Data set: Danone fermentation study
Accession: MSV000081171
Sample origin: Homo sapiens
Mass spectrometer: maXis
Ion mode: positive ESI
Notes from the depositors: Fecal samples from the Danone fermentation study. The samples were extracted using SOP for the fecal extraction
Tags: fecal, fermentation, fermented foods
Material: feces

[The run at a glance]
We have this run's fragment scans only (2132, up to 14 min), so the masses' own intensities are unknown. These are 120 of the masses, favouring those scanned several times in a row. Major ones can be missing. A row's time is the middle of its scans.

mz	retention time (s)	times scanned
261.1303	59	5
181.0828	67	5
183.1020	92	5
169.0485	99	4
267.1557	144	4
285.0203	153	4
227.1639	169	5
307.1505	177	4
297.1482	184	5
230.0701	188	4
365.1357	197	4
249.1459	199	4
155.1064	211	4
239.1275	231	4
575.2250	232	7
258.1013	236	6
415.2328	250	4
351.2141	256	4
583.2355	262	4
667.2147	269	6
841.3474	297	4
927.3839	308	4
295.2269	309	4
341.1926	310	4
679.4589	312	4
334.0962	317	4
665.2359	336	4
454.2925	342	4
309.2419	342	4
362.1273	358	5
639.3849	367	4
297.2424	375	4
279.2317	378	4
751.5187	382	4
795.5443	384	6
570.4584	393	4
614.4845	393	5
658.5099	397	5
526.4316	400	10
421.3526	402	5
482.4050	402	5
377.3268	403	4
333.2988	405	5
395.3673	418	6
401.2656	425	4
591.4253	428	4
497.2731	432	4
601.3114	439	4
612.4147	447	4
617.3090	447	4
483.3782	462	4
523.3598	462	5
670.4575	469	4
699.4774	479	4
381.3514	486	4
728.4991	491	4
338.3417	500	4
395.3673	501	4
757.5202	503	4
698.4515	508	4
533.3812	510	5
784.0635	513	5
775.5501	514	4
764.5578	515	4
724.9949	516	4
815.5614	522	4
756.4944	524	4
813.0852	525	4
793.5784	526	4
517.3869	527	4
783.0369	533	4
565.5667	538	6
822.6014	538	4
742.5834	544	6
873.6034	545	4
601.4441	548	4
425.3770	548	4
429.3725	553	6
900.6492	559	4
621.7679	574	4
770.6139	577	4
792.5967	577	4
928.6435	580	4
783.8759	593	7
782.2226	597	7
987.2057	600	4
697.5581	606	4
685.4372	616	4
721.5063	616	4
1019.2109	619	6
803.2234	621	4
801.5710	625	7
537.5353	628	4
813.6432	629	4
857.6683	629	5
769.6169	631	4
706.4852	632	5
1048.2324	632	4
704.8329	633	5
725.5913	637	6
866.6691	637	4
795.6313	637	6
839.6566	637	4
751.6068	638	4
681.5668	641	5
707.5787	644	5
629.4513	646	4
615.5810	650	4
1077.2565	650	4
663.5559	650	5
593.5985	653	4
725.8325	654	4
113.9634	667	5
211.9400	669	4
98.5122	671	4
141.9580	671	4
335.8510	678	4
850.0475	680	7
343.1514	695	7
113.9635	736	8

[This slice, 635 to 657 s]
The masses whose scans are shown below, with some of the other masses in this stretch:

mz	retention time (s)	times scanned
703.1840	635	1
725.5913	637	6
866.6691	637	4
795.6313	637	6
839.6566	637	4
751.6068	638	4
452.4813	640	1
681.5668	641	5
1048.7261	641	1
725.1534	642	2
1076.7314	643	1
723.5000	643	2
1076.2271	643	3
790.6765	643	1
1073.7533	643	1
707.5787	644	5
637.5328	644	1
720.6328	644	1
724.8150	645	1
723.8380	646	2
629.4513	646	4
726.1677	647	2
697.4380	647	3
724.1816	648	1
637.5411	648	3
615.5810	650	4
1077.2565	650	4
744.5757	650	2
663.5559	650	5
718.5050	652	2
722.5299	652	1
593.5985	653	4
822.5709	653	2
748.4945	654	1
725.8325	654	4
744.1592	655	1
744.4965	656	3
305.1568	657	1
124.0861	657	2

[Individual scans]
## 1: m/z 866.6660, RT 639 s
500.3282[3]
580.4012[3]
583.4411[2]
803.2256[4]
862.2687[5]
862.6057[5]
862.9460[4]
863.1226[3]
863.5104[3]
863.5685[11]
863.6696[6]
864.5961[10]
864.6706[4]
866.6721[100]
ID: Tentative composition C48H93NNaO10+. This ion alone may not settle the call.

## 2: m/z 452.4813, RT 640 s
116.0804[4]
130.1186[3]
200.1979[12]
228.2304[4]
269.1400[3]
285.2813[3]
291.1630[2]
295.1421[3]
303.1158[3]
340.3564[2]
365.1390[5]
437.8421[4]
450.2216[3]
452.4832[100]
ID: Tentative composition C30H62NO+. This scan alone may not settle the call.

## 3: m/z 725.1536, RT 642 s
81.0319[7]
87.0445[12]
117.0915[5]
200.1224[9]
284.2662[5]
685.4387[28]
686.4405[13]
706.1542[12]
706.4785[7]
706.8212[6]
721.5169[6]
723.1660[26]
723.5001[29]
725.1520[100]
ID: By mass alone: 117.0915 C6H13O2+, 87.0445 C4H7O2+.

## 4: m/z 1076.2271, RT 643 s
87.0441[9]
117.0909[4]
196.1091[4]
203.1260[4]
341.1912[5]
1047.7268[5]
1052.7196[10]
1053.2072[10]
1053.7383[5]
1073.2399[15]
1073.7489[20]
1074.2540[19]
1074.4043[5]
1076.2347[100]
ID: By mass alone: 117.0909 C6H13O2+, 87.0441 C4H7O2+.

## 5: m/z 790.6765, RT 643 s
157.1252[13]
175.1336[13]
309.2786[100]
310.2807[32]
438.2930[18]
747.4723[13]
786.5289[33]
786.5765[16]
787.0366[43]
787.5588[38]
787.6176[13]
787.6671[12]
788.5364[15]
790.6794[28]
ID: Unassigned.

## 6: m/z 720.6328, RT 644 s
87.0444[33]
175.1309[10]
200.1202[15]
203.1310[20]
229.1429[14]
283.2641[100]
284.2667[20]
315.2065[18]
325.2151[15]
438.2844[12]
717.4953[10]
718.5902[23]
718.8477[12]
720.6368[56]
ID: Tentative composition C41H86NO8+. (p = 0.55).
Peak formulas, by exact mass:
- 720.6368 C41H86NO8+ (precursor)
- 283.2641 C18H35O2+
- 229.1429 C12H21O4+
- 203.1310 C13H17NO+•
- 200.1202 C14H16O+•
- 87.0444 C4H7O2+

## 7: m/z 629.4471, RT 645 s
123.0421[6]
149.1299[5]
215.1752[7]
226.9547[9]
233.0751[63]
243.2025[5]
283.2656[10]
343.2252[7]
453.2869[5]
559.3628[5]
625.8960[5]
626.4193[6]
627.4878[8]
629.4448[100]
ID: No confident match or formula.

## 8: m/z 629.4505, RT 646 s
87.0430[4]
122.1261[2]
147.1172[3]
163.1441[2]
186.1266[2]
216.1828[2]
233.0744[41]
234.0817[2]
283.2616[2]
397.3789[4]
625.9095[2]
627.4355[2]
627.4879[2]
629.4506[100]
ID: Tentative composition C37H61N2O6+. This scan alone may not settle the call.

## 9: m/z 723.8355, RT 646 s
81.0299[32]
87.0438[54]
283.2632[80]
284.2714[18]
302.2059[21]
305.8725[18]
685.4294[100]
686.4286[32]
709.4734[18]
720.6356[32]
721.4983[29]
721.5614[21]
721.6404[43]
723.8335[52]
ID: By mass alone: 87.0438 C4H7O2+.

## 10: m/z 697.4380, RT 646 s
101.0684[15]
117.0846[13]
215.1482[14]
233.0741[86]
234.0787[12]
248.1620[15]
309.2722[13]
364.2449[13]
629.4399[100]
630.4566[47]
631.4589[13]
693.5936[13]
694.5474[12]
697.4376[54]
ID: No confident match or formula.

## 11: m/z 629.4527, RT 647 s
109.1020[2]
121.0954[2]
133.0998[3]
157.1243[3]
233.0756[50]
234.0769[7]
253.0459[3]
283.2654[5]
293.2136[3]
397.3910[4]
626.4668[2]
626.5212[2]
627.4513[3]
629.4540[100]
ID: Tentative composition C37H61N2O6+. This scan alone may not settle the call. (p = 0.78).
Peak formulas, by exact mass:
- 629.4540 C37H61N2O6+ (precursor)
- 253.0459 C10H9N2O6+
- 233.0756 C8H13N2O6+

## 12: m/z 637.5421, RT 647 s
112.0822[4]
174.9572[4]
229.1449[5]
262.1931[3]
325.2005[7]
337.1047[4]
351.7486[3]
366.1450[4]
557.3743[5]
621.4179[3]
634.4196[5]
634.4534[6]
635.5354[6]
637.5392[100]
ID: Reads as inorganic or metal-containing ion. This scan alone may not settle the call. (p = 0.52)

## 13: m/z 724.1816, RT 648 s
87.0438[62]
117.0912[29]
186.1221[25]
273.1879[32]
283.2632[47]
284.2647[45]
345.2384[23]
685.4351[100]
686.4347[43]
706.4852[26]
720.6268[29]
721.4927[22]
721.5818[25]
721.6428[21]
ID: By mass alone: 117.0912 C6H13O2+, 87.0438 C4H7O2+.

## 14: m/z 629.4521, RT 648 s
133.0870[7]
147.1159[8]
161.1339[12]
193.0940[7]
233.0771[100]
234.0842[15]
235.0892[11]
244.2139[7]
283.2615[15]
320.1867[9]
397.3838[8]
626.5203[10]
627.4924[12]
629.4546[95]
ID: Tentative composition C37H61N2O6+. This scan alone may not settle the call. (p = 0.78).
Peak formulas, by exact mass:
- 629.4546 C37H61N2O6+ (precursor)
- 397.3838 C29H49+
- 320.1867 C18H26NO4+
- 283.2615 C18H35O2+
- 233.0771 C8H13N2O6+
- 147.1159 C11H15+

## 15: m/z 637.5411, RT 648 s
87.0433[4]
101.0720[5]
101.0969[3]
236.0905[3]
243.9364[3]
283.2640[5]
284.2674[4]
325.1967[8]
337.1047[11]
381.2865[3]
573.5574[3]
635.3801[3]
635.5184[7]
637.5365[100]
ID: Tentative composition C39H73O6+.

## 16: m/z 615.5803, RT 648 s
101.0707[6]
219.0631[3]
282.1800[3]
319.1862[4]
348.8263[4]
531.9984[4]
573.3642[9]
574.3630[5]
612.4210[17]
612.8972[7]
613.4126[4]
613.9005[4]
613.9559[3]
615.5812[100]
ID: Tentative composition C38H76N2NaO2+. This ion alone may not settle the call.

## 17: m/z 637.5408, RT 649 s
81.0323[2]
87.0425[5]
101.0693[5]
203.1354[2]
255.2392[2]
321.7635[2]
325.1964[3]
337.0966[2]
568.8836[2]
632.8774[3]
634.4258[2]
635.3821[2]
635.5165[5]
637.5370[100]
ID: Reads as inorganic or metal-containing ion. This scan alone may not settle the call. (p = 0.73)

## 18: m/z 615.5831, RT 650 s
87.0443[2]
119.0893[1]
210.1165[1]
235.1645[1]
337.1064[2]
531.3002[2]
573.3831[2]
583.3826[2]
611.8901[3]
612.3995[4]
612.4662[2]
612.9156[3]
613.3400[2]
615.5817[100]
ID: Tentative composition C38H76N2NaO2+. This ion alone may not settle the call.

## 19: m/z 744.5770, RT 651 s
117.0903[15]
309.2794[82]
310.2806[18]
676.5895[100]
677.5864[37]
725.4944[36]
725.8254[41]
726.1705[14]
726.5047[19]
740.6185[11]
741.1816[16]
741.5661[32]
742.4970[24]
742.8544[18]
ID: Not annotated.

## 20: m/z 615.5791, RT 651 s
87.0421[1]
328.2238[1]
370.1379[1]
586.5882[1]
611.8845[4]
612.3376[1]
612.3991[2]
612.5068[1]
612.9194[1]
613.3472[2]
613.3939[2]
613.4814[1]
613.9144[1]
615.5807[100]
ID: Tentative composition C38H76N2NaO2+. This ion alone may not settle the call.

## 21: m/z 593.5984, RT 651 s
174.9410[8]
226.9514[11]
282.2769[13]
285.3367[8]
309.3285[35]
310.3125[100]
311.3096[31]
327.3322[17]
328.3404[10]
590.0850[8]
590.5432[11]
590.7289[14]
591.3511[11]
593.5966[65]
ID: Ion C38H77N2O2+, likely [M+H]+ of C38H76N2O2; structure open.

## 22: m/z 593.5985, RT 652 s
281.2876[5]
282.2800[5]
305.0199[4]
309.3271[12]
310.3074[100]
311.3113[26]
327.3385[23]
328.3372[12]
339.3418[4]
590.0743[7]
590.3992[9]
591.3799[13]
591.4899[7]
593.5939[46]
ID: Tentative composition C38H77N2O2+. This scan alone may not settle the call.

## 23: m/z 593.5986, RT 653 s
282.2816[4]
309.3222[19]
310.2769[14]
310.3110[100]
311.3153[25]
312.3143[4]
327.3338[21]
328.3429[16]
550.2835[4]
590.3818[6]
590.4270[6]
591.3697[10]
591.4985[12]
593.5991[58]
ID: [M+H]+ of C38H76N2O2; a weak lead is CCCCCCCCCCCCCCCCCC(=O)NCCNC(=O)CCCCCCCCCCCCCCCCC or something close to it. This scan alone may not settle the call. (p = 0.62).
Peak formulas, by exact mass:
- 593.5991 C38H77N2O2+ (precursor)
- 310.3110 C20H40NO+

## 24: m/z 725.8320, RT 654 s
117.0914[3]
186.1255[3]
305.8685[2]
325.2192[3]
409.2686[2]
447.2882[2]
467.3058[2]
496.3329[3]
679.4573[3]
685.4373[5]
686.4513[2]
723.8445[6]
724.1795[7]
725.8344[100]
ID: By mass alone: 117.0914 C6H13O2+.

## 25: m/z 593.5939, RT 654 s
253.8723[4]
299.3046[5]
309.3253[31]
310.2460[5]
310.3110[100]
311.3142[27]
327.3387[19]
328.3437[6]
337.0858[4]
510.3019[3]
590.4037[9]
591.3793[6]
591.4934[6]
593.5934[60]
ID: [M+H]+ of C38H76N2O2; a weak lead is CCCCCCCCCCCCCCCCCC(=O)NCCNC(=O)CCCCCCCCCCCCCCCCC or something close to it. This scan alone may not settle the call. (p = 0.62).
Peak formulas, by exact mass:
- 593.5934 C38H77N2O2+ (precursor)
- 310.3110 C20H40NO+
- 309.3253 C20H41N2+
- 299.3046 C18H39N2O+

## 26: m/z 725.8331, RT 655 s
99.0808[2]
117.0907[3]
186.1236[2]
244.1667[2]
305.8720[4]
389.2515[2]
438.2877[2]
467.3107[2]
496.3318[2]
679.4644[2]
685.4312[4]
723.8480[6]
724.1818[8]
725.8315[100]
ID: By mass alone: 99.0808 C6H11O+.

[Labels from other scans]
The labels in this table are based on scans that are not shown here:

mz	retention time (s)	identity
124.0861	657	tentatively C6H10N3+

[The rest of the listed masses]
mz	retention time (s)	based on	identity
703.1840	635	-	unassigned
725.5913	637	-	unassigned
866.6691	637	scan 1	tentatively C48H93NNaO10+
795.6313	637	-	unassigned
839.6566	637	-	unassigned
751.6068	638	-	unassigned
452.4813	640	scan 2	tentatively C30H62NO+
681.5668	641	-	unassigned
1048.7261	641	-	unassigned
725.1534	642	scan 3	unassigned
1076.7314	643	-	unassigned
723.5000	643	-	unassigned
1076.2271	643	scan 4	unassigned
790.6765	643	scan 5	unassigned
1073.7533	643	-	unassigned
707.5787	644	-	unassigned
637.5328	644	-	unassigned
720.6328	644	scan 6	tentatively C41H86NO8+
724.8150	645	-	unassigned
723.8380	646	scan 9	unassigned
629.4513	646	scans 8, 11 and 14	tentatively C37H61N2O6+
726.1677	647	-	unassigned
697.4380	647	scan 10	unassigned
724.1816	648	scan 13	unassigned
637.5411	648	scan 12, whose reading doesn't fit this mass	unassigned
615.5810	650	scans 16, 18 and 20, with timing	probably [M+Na]+ of the molecule that gives 593.5985 (C38H76N2O2), usually a lab contaminant
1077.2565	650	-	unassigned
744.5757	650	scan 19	unassigned
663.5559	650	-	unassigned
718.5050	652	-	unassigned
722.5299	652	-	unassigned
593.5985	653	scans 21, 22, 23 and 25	tentatively CCCCCCCCCCCCCCCCCC(=O)NCCNC(=O)CCCCCCCCCCCCCCCCC or an isomer, C38H76N2O2 [M+H]+, usually a lab contaminant
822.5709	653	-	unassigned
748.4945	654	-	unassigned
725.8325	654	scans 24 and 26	unassigned
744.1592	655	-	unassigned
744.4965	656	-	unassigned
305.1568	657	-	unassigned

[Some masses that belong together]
- At 653 s, 2 masses probably come from one molecule, tentatively CCCCCCCCCCCCCCCCCC(=O)NCCNC(=O)CCCCCCCCCCCCCCCCC or an isomer (C38H76N2O2), usually a lab contaminant: 593.5985 [M+H]+ and 615.5810 [M+Na]+.